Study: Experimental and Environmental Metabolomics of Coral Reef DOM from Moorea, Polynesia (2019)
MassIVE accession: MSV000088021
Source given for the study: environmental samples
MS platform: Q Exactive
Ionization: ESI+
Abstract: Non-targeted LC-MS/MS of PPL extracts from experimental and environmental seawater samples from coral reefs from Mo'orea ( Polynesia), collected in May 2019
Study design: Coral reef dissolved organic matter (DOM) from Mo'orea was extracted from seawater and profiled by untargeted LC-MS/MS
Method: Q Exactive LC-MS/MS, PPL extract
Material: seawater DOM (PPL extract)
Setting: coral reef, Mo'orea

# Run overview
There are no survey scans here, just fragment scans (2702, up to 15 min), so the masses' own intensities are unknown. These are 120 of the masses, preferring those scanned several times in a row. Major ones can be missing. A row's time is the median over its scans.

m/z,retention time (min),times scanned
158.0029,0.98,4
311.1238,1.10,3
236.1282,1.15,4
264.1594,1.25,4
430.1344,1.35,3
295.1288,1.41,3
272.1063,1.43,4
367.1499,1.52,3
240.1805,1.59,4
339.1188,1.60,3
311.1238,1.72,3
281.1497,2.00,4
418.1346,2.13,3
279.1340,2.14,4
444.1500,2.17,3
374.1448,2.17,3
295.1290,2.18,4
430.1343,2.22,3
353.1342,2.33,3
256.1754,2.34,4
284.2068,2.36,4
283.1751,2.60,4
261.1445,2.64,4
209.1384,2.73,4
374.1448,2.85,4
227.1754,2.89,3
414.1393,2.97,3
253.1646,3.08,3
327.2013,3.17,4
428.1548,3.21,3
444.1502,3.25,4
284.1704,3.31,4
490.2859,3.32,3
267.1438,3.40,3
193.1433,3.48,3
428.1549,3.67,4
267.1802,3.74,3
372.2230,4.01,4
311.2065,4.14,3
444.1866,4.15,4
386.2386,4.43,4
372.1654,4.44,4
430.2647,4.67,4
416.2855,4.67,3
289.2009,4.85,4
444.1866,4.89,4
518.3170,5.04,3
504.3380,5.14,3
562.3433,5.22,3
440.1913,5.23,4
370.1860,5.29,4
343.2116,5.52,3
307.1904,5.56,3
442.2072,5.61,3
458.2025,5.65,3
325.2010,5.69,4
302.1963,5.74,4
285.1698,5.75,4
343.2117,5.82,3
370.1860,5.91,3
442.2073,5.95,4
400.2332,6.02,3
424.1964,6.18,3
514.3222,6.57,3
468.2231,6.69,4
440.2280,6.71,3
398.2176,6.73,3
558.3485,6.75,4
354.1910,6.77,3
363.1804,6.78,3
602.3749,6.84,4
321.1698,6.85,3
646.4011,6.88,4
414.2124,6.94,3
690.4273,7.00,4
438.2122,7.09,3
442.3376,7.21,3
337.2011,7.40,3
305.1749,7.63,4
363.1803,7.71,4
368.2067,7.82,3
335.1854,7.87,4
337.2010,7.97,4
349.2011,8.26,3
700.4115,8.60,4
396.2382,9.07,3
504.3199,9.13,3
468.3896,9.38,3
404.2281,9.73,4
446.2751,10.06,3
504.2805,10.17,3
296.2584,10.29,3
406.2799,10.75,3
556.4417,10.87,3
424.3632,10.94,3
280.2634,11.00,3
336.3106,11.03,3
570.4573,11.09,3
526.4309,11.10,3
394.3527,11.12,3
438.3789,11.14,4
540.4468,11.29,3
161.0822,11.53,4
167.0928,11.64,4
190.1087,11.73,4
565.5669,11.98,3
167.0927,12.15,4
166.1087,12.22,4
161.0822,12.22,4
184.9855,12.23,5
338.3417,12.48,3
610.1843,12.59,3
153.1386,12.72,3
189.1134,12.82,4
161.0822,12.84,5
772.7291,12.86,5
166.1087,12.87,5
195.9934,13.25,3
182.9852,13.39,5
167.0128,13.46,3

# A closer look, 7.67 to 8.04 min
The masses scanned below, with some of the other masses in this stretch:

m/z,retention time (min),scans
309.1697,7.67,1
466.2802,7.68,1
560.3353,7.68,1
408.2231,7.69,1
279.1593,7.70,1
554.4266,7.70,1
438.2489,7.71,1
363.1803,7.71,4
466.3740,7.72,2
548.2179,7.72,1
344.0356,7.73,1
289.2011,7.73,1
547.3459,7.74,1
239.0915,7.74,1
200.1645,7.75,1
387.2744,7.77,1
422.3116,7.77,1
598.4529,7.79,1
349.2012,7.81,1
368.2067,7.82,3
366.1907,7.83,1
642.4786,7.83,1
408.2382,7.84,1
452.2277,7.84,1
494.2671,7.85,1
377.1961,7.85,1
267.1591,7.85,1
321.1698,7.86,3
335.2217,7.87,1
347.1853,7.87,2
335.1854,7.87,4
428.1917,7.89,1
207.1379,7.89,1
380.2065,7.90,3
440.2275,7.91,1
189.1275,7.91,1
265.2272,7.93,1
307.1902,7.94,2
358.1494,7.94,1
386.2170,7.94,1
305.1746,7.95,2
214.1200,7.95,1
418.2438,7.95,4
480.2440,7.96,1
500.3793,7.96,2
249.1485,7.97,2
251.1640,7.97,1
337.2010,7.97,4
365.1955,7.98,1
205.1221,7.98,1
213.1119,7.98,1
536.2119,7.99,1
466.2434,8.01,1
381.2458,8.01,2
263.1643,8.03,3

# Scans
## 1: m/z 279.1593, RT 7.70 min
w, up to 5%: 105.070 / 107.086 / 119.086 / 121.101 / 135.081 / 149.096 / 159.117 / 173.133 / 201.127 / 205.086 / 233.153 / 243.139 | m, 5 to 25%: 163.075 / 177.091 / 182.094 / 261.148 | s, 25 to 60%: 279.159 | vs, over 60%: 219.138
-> C16H23O4+; most likely C16H22O4 as [M+H]+. No structure assigned.
Peak assignments:
105.070 C8H9+
107.086 C8H11+
135.081 C9H11O+
149.096 C10H13O+
163.075 C10H11O2+
173.133 C13H17+
177.091 C11H13O2+
201.127 C14H17O+ (C2H6O3 lost)
205.086 C12H13O3+ (C4H10O lost)
219.138 C14H19O2+ (C2H4O2 lost)
233.153 C15H21O2+ (CH2O2 lost)
243.139 C16H19O2+ (2 H2O lost)
261.148 C16H21O3+ (H2O lost)
279.159 C16H23O4+ precursor

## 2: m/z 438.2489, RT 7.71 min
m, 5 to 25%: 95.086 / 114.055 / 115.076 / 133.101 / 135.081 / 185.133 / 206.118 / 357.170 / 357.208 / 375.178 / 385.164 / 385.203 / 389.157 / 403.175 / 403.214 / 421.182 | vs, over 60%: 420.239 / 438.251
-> Ion formula probably C23H36NO7+.
Peak assignments:
95.086 C7H11+
114.055 C5H8NO2+
115.076 C6H11O2+
133.101 C10H13+
135.081 C9H11O+
185.133 C14H17+
206.118 C12H16NO2+
357.170 C21H25O5+
420.239 C23H34NO6+ (H2O lost)
438.251 C23H36NO7+ precursor

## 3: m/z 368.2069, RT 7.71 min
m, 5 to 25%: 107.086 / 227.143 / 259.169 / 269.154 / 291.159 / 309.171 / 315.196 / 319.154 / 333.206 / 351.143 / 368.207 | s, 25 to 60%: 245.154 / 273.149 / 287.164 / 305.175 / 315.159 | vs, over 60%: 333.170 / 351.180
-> C19H30NO6+; most likely C19H26O6 as [M+NH4]+. No structure assigned.
Peak assignments:
107.086 C8H11+
227.143 C16H19O+
245.154 C16H21O2+
259.169 C17H23O2+
269.154 C18H21O2+
273.149 C17H21O3+
287.164 C18H23O3+
291.159 C17H23O4+ (C2H7NO2 lost)
305.175 C18H25O4+ (CH5NO2 lost)
309.171 C17H25O5+ (C2H5NO lost)
315.159 C19H23O4+ (2 H2O + NH3 lost)
319.154 C18H23O5+
333.170 C19H25O5+ (H2O + NH3 lost)
351.180 C19H27O6+ (NH3 lost)
368.207 C19H30NO6+ precursor

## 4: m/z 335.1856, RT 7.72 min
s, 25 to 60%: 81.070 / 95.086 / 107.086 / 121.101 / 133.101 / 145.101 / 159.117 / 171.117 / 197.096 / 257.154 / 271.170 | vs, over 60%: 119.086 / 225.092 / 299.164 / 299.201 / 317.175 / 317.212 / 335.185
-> The ion is C19H27O5+.
Peak assignments:
81.070 C6H9+
95.086 C7H11+
107.086 C8H11+
119.086 C9H11+
121.101 C9H13+
133.101 C10H13+
145.101 C11H13+
159.117 C12H15+
171.117 C13H15+
257.154 C17H21O2+ (C2H6O3 lost)
271.170 C18H23O2+ (CH2O2 + H2O lost)
299.164 C19H23O3+ (2 H2O lost)
317.175 C19H25O4+ (H2O lost)
335.185 C19H27O5+ precursor

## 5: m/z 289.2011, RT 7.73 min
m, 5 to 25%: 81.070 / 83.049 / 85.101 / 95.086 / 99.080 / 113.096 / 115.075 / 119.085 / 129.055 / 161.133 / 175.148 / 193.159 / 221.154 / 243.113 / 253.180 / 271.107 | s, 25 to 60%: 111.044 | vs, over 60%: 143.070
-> C15H29O5+; most likely C15H28O5 as [M+H]+. No structure assigned.
Peak assignments:
81.070 C6H9+
83.049 C5H7O+
85.101 C6H13+
95.086 C7H11+
99.080 C6H11O+
111.044 C6H7O2+
113.096 C7H13O+
115.075 C6H11O2+
119.085 C9H11+
129.055 C6H9O3+
143.070 C7H11O3+
161.133 C12H17+
175.148 C13H19+
193.159 C13H21O+
221.154 C14H21O2+
253.180 C15H25O3+ (2 H2O lost)

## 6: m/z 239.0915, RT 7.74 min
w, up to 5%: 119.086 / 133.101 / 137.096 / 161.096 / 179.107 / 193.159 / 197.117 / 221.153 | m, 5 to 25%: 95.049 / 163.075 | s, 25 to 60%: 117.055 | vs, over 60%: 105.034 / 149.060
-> C12H15O5+; most likely C12H14O5 as [M+H]+. No structure assigned.
Peak assignments:
95.049 C6H7O+
105.034 C7H5O+
117.055 C5H9O3+
149.060 C9H9O2+ (C3H6O3 lost)
163.075 C10H11O2+ (C2H4O3 lost)

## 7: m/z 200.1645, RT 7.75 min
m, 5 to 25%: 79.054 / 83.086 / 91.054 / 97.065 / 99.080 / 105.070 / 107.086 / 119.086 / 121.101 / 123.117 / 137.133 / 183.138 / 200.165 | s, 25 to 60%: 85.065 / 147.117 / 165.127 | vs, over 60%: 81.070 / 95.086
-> The ion is C11H22NO2+.
Peak assignments:
79.054 C6H7+
81.070 C6H9+
83.086 C6H11+
85.065 C5H9O+
91.054 C7H7+
95.086 C7H11+
97.065 C6H9O+
99.080 C6H11O+
105.070 C8H9+
107.086 C8H11+
119.086 C9H11+
121.101 C9H13+
123.117 C9H15+ (C2H7NO2 lost)
137.133 C10H17+ (CH5NO2 lost)
147.117 C11H15+ (2 H2O + NH3 lost)
165.127 C11H17O+ (H2O + NH3 lost)
183.138 C11H19O2+ (NH3 lost)
200.165 C11H22NO2+ precursor

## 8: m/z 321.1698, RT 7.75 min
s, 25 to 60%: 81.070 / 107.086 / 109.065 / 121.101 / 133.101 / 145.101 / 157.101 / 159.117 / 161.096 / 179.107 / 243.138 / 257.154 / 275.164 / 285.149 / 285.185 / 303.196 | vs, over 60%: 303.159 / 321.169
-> C18H25O5+; most likely C18H24O5 as [M+H]+. No structure assigned.
Peak assignments:
81.070 C6H9+
107.086 C8H11+
109.065 C7H9O+
121.101 C9H13+
133.101 C10H13+
145.101 C11H13+
157.101 C12H13+
159.117 C12H15+
161.096 C11H13O+
179.107 C11H15O2+
243.138 C16H19O2+ (C2H6O3 lost)
257.154 C17H21O2+ (CH2O2 + H2O lost)
275.164 C17H23O3+ (CH2O2 lost)
285.149 C18H21O3+ (2 H2O lost)
303.159 C18H23O4+ (H2O lost)
321.169 C18H25O5+ precursor

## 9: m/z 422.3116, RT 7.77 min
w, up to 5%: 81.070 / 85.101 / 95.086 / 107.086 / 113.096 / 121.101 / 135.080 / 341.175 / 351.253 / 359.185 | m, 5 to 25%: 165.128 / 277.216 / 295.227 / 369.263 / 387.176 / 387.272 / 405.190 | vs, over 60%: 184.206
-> The ion is C21H44NO7+.
Peak assignments:
95.086 C7H11+
135.080 C9H11O+
165.128 C11H17O+
184.206 C12H26N+
277.216 C18H29O2+
295.227 C18H31O3+
369.263 C21H37O5+ (2 H2O + NH3 lost)

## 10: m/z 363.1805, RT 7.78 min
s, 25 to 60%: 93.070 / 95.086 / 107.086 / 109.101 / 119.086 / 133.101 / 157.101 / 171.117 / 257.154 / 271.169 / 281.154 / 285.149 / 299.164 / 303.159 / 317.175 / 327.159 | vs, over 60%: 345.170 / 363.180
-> The ion is C20H27O6+.
Peak assignments:
93.070 C7H9+
95.086 C7H11+
107.086 C8H11+
109.101 C8H13+
119.086 C9H11+
133.101 C10H13+
157.101 C12H13+
171.117 C13H15+
257.154 C17H21O2+
271.169 C18H23O2+ (C2H4O4 lost)
281.154 C19H21O2+
285.149 C18H21O3+ (C2H6O3 lost)
299.164 C19H23O3+ (CH2O2 + H2O lost)
303.159 C18H23O4+ (C2H4O2 lost)
317.175 C19H25O4+ (CH2O2 lost)
327.159 C20H23O4+ (2 H2O lost)
345.170 C20H25O5+ (H2O lost)
363.180 C20H27O6+ precursor

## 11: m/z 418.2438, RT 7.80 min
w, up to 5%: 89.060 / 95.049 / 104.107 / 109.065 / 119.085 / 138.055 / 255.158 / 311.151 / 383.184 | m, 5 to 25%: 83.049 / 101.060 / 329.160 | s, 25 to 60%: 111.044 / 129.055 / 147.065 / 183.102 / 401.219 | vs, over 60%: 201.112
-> The ion is C20H36NO8+.
Peak assignments:
83.049 C5H7O+
101.060 C5H9O2+
111.044 C6H7O2+
129.055 C6H9O3+
147.065 C6H11O4+
183.102 C10H15O3+
201.112 C10H17O4+
329.160 C16H25O7+ (C4H11NO lost)

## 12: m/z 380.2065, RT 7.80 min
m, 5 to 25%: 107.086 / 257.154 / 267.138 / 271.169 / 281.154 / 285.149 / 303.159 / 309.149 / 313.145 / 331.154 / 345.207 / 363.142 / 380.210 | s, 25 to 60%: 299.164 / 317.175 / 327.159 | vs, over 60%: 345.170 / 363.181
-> C20H30NO6+; most likely C20H26O6 as [M+NH4]+. No structure assigned.
Peak assignments:
107.086 C8H11+
257.154 C17H21O2+
267.138 C18H19O2+
271.169 C18H23O2+
281.154 C19H21O2+
285.149 C18H21O3+
299.164 C19H23O3+
303.159 C18H23O4+ (C2H7NO2 lost)
309.149 C20H21O3+
317.175 C19H25O4+ (CH5NO2 lost)
327.159 C20H23O4+ (2 H2O + NH3 lost)
331.154 C19H23O5+
345.170 C20H25O5+ (H2O + NH3 lost)
363.181 C20H27O6+ (NH3 lost)
380.210 C20H30NO6+ precursor

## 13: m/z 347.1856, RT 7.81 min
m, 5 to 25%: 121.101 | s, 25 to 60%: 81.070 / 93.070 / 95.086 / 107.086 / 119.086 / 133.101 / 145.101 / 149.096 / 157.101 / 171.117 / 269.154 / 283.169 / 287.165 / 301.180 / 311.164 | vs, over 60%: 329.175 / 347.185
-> The ion is C20H27O5+.
Peak assignments:
81.070 C6H9+
93.070 C7H9+
95.086 C7H11+
107.086 C8H11+
119.086 C9H11+
121.101 C9H13+
133.101 C10H13+
145.101 C11H13+
149.096 C10H13O+
157.101 C12H13+
171.117 C13H15+
269.154 C18H21O2+ (C2H6O3 lost)
283.169 C19H23O2+ (CH2O2 + H2O lost)
287.165 C18H23O3+ (C2H4O2 lost)
301.180 C19H25O3+ (CH2O2 lost)
311.164 C20H23O3+ (2 H2O lost)
329.175 C20H25O4+ (H2O lost)
347.185 C20H27O5+ precursor

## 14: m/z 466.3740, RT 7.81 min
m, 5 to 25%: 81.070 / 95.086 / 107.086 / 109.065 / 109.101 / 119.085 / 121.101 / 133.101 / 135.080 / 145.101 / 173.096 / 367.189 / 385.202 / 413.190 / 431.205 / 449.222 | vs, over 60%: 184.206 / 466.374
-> Ion formula probably C24H52NO7+. The call may need more than this one scan.
Peak assignments:
81.070 C6H9+
95.086 C7H11+
107.086 C8H11+
109.065 C7H9O+
109.101 C8H13+
119.085 C9H11+
121.101 C9H13+
133.101 C10H13+
135.080 C9H11O+
145.101 C11H13+
173.096 C12H13O+
184.206 C12H26N+
466.374 C24H52NO7+ precursor

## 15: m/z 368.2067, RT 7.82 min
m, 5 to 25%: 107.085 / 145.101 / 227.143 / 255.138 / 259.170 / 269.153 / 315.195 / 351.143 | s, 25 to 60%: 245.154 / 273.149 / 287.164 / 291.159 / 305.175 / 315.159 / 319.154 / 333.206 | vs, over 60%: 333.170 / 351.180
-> C19H30NO6+; most likely C19H26O6 as [M+NH4]+. No structure assigned.
Peak assignments:
107.085 C8H11+
145.101 C11H13+
227.143 C16H19O+
245.154 C16H21O2+
255.138 C17H19O2+
259.170 C17H23O2+
269.153 C18H21O2+
273.149 C17H21O3+
287.164 C18H23O3+
291.159 C17H23O4+ (C2H7NO2 lost)
305.175 C18H25O4+ (CH5NO2 lost)
315.159 C19H23O4+ (2 H2O + NH3 lost)
319.154 C18H23O5+
333.170 C19H25O5+ (H2O + NH3 lost)
351.180 C19H27O6+ (NH3 lost)

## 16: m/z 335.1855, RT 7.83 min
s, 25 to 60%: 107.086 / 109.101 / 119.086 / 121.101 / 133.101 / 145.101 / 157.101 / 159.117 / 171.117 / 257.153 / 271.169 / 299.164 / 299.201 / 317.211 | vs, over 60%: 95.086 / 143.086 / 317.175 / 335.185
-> The ion is C19H27O5+.
Peak assignments:
95.086 C7H11+
107.086 C8H11+
109.101 C8H13+
119.086 C9H11+
121.101 C9H13+
133.101 C10H13+
143.086 C11H11+
145.101 C11H13+
157.101 C12H13+
159.117 C12H15+
171.117 C13H15+
257.153 C17H21O2+ (C2H6O3 lost)
271.169 C18H23O2+ (CH2O2 + H2O lost)
299.164 C19H23O3+ (2 H2O lost)
317.175 C19H25O4+ (H2O lost)
335.185 C19H27O5+ precursor

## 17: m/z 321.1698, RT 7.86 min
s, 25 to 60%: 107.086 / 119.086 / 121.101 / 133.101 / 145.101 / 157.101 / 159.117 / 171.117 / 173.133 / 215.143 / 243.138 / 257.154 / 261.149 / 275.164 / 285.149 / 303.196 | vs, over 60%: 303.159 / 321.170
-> C18H25O5+; most likely C18H24O5 as [M+H]+. No structure assigned.
Peak assignments:
107.086 C8H11+
119.086 C9H11+
121.101 C9H13+
133.101 C10H13+
145.101 C11H13+
157.101 C12H13+
159.117 C12H15+
171.117 C13H15+
173.133 C13H17+
215.143 C15H19O+
243.138 C16H19O2+ (C2H6O3 lost)
257.154 C17H21O2+ (CH2O2 + H2O lost)
261.149 C16H21O3+ (C2H4O2 lost)
275.164 C17H23O3+ (CH2O2 lost)
285.149 C18H21O3+ (2 H2O lost)
303.159 C18H23O4+ (H2O lost)
321.170 C18H25O5+ precursor

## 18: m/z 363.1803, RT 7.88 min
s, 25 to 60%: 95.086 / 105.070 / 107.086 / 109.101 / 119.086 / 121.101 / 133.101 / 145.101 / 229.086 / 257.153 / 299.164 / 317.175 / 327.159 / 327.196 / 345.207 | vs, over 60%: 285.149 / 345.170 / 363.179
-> The ion is C20H27O6+.
Peak assignments:
95.086 C7H11+
105.070 C8H9+
107.086 C8H11+
109.101 C8H13+
119.086 C9H11+
121.101 C9H13+
133.101 C10H13+
145.101 C11H13+
229.086 C14H13O3+
257.153 C17H21O2+
285.149 C18H21O3+ (C2H6O3 lost)
299.164 C19H23O3+ (CH2O2 + H2O lost)
317.175 C19H25O4+ (CH2O2 lost)
327.159 C20H23O4+ (2 H2O lost)
345.170 C20H25O5+ (H2O lost)
363.179 C20H27O6+ precursor

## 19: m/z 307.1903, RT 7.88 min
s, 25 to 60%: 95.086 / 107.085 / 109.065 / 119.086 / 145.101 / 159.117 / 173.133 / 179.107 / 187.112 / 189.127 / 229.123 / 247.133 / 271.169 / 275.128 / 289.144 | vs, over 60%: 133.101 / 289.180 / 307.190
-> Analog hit: 12,15-dihydroxy-7-methyl-8-oxabicyclo[11.3.0]hexadeca-2,10-dien-9-one | CC1CCCC=CC2CC(O)CC2C(O)C=CC(=O)O1 | [M+H-H2O]+ | delta +44.0262 | +C2H4O. That gives C18H27O4+. The scaffold is a hypothesis.
Peak assignments:
95.086 C7H11+
107.085 C8H11+
109.065 C7H9O+
119.086 C9H11+
133.101 C10H13+
145.101 C11H13+
159.117 C12H15+
173.133 C13H17+
179.107 C11H15O2+
187.112 C13H15O+
189.127 C13H17O+
271.169 C18H23O2+ (2 H2O lost)
289.180 C18H25O3+ (H2O lost)
307.190 C18H27O4+ precursor

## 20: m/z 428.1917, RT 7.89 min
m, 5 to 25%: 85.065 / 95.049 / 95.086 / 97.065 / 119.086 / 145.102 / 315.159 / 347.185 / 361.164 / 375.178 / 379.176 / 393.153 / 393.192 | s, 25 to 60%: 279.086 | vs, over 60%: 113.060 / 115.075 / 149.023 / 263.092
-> C20H30NO9+; most likely C20H26O9 as [M+NH4]+. No structure assigned.
Peak assignments:
85.065 C5H9O+
95.049 C6H7O+
95.086 C7H11+
97.065 C6H9O+
113.060 C6H9O2+
115.075 C6H11O2+
119.086 C9H11+
145.102 C11H13+
149.023 C8H5O3+
263.092 C14H15O5+
279.086 C14H15O6+
315.159 C19H23O4+

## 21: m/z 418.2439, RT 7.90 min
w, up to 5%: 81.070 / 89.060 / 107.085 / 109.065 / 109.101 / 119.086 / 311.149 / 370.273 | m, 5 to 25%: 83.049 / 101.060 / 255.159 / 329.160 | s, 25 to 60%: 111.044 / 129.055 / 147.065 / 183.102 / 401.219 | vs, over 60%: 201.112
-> The ion is C20H36NO8+.
Peak assignments:
83.049 C5H7O+
101.060 C5H9O2+
111.044 C6H7O2+
129.055 C6H9O3+
147.065 C6H11O4+
183.102 C10H15O3+
201.112 C10H17O4+
255.159 C14H23O4+
329.160 C16H25O7+ (C4H11NO lost)

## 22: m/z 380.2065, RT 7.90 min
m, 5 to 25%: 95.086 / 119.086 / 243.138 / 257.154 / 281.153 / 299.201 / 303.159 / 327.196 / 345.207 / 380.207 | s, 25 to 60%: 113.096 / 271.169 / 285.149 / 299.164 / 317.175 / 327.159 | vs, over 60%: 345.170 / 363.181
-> C20H30NO6+; most likely C20H26O6 as [M+NH4]+. No structure assigned.
Peak assignments:
95.086 C7H11+
113.096 C7H13O+
119.086 C9H11+
243.138 C16H19O2+
257.154 C17H21O2+
271.169 C18H23O2+
281.153 C19H21O2+
285.149 C18H21O3+
299.164 C19H23O3+
303.159 C18H23O4+ (C2H7NO2 lost)
317.175 C19H25O4+ (CH5NO2 lost)
327.159 C20H23O4+ (2 H2O + NH3 lost)
345.170 C20H25O5+ (H2O + NH3 lost)
363.181 C20H27O6+ (NH3 lost)
380.207 C20H30NO6+ precursor

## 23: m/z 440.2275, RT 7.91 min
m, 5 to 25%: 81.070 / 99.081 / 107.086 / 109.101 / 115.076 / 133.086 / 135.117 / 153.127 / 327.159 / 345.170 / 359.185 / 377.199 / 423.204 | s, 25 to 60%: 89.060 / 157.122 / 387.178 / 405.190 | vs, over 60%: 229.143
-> C22H34NO8+; most likely C22H30O8 as [M+NH4]+. No structure assigned.
Peak assignments:
81.070 C6H9+
89.060 C4H9O2+
99.081 C6H11O+
107.086 C8H11+
109.101 C8H13+
115.076 C6H11O2+
133.086 C6H13O3+
135.117 C10H15+
153.127 C10H17O+
157.122 C9H17O2+
229.143 C12H21O4+
327.159 C20H23O4+
345.170 C20H25O5+
359.185 C21H27O5+
405.190 C22H29O7+ (H2O + NH3 lost)

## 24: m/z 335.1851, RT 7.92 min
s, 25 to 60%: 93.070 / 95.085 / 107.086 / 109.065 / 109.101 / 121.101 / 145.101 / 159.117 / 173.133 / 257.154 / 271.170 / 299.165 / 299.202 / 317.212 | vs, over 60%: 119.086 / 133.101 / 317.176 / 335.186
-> The ion is C19H27O5+.
Peak assignments:
93.070 C7H9+
95.085 C7H11+
107.086 C8H11+
109.065 C7H9O+
109.101 C8H13+
119.086 C9H11+
121.101 C9H13+
133.101 C10H13+
145.101 C11H13+
159.117 C12H15+
173.133 C13H17+
257.154 C17H21O2+ (C2H6O3 lost)
299.165 C19H23O3+ (2 H2O lost)
317.176 C19H25O4+ (H2O lost)
335.186 C19H27O5+ precursor

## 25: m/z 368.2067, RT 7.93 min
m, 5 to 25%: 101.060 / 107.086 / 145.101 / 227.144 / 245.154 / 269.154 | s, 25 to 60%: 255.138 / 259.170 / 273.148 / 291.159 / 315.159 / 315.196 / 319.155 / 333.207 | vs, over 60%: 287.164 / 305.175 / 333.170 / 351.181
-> C19H30NO6+; most likely C19H26O6 as [M+NH4]+. No structure assigned.
Peak assignments:
101.060 C5H9O2+
107.086 C8H11+
145.101 C11H13+
227.144 C16H19O+
245.154 C16H21O2+
255.138 C17H19O2+
259.170 C17H23O2+
269.154 C18H21O2+
273.148 C17H21O3+
287.164 C18H23O3+
291.159 C17H23O4+ (C2H7NO2 lost)
305.175 C18H25O4+ (CH5NO2 lost)
315.159 C19H23O4+ (2 H2O + NH3 lost)
319.155 C18H23O5+
333.170 C19H25O5+ (H2O + NH3 lost)
351.181 C19H27O6+ (NH3 lost)

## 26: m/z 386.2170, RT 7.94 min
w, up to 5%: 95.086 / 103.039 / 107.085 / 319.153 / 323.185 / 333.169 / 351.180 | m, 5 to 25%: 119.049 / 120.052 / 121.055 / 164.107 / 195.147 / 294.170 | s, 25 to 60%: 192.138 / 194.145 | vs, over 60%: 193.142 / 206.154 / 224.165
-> C19H32NO7+; most likely C19H31NO7 as [M+H]+. No structure assigned. A better scan would help confirm this.
Peak assignments:
103.039 C4H7O3+
119.049 C8H7O+
164.107 C10H14NO+
192.138 C12H18NO+
206.154 C13H20NO+
224.165 C13H22NO2+
294.170 C16H24NO4+ (C3H8O3 lost)
351.180 C19H27O6+ (H2O + NH3 lost)

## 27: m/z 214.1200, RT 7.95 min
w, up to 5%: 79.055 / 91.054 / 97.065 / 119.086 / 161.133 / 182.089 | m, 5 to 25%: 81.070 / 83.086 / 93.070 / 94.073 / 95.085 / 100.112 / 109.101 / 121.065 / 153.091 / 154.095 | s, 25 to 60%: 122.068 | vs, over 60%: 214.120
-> Ion formula probably C12H17NNaO+. A better scan would help confirm this.

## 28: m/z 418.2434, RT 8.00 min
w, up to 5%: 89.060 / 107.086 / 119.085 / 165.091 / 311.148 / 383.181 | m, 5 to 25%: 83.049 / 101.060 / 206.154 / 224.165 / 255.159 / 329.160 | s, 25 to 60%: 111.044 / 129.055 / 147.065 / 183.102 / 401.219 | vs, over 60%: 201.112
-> The ion is C20H36NO8+.
Peak assignments:
83.049 C5H7O+
89.060 C4H9O2+
101.060 C5H9O2+
111.044 C6H7O2+
129.055 C6H9O3+
147.065 C6H11O4+
183.102 C10H15O3+
201.112 C10H17O4+
206.154 C13H20NO+
224.165 C13H22NO2+
255.159 C14H23O4+
329.160 C16H25O7+ (C4H11NO lost)

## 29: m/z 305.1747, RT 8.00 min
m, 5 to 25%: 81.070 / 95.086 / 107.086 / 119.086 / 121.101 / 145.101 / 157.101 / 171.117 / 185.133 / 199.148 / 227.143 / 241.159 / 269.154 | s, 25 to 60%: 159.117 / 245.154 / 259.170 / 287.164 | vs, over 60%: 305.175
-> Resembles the [M+H]+ spectrum of parthenolide (C=C1C(=O)OC2C1CCC(C)=CCCC1(C)OC21, m/z 249.1485); the precursor differs by +C3H4O. Ion C18H25O4+, neutral C18H24O4. The formula is firmer than the structure.
Peak assignments:
81.070 C6H9+
95.086 C7H11+
107.086 C8H11+
119.086 C9H11+
121.101 C9H13+
145.101 C11H13+
157.101 C12H13+
159.117 C12H15+
171.117 C13H15+
185.133 C14H17+
227.143 C16H19O+ (C2H6O3 lost)
241.159 C17H21O+ (CH2O2 + H2O lost)
245.154 C16H21O2+ (C2H4O2 lost)
259.170 C17H23O2+ (CH2O2 lost)
269.154 C18H21O2+ (2 H2O lost)
287.164 C18H23O3+ (H2O lost)
305.175 C18H25O4+ precursor

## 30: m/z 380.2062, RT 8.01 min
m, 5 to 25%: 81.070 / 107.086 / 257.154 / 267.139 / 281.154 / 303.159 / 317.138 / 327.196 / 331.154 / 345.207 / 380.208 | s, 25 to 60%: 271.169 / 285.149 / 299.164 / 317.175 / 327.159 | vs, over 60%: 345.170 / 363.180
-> C20H30NO6+; most likely C20H26O6 as [M+NH4]+. No structure assigned.
Peak assignments:
81.070 C6H9+
107.086 C8H11+
257.154 C17H21O2+
267.139 C18H19O2+
271.169 C18H23O2+
281.154 C19H21O2+
285.149 C18H21O3+
299.164 C19H23O3+
303.159 C18H23O4+ (C2H7NO2 lost)
317.138 C18H21O5+
317.175 C19H25O4+ (CH5NO2 lost)
327.159 C20H23O4+ (2 H2O + NH3 lost)
331.154 C19H23O5+
345.170 C20H25O5+ (H2O + NH3 lost)
363.180 C20H27O6+ (NH3 lost)
380.208 C20H30NO6+ precursor

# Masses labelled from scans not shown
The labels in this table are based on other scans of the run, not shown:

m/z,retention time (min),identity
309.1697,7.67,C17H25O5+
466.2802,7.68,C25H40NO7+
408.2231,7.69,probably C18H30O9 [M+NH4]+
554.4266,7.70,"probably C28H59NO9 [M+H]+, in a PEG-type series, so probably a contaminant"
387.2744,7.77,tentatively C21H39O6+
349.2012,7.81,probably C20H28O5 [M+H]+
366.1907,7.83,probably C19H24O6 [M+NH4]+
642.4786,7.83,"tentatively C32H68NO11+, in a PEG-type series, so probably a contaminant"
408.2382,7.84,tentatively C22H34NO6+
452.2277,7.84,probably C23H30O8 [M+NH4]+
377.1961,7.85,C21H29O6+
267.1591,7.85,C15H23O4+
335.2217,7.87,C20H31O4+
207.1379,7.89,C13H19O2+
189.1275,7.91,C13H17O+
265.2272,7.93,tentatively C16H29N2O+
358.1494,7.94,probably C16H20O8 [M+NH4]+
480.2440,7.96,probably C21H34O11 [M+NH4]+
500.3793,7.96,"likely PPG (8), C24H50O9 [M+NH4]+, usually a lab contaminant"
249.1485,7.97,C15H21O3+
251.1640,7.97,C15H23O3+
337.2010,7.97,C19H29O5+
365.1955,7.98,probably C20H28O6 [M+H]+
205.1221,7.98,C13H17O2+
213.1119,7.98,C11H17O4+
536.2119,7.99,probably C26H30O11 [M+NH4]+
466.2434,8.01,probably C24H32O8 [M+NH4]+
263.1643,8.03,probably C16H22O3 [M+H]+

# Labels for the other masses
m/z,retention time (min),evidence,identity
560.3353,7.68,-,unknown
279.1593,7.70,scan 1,probably C16H22O4 [M+H]+
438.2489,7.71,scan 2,tentatively C23H36NO7+
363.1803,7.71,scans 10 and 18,C20H27O6+
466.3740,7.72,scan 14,"tentatively C24H52NO7+, in a PEG-type series, so probably a contaminant"
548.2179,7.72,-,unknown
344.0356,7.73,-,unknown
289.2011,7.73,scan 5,probably C15H28O5 [M+H]+
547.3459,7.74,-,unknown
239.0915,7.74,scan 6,probably C12H14O5 [M+H]+
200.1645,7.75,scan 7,C11H22NO2+
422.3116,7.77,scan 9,C21H44NO7+
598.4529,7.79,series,"probably an ethoxylated polymer, one of a series with steps of C2H4O"
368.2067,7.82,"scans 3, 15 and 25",probably C19H26O6 [M+NH4]+
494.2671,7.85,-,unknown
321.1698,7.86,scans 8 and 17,probably C18H24O5 [M+H]+
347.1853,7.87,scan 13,C20H27O5+
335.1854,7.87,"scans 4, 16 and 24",C19H27O5+
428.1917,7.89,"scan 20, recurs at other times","probably C20H26O9 [M+NH4]+ (perhaps background, or a peak's tail)"
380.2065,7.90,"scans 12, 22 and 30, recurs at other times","probably C20H26O6 [M+NH4]+ (perhaps background, or a peak's tail)"
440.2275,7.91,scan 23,probably C22H30O8 [M+NH4]+
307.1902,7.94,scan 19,C18H27O4+
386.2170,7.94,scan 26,probably C19H31NO7 [M+H]+
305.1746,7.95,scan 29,probably C18H24O4 [M+H]+
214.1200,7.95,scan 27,tentatively C12H17NNaO+
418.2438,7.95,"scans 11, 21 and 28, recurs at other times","C20H36NO8+ (perhaps background, or a peak's tail)"
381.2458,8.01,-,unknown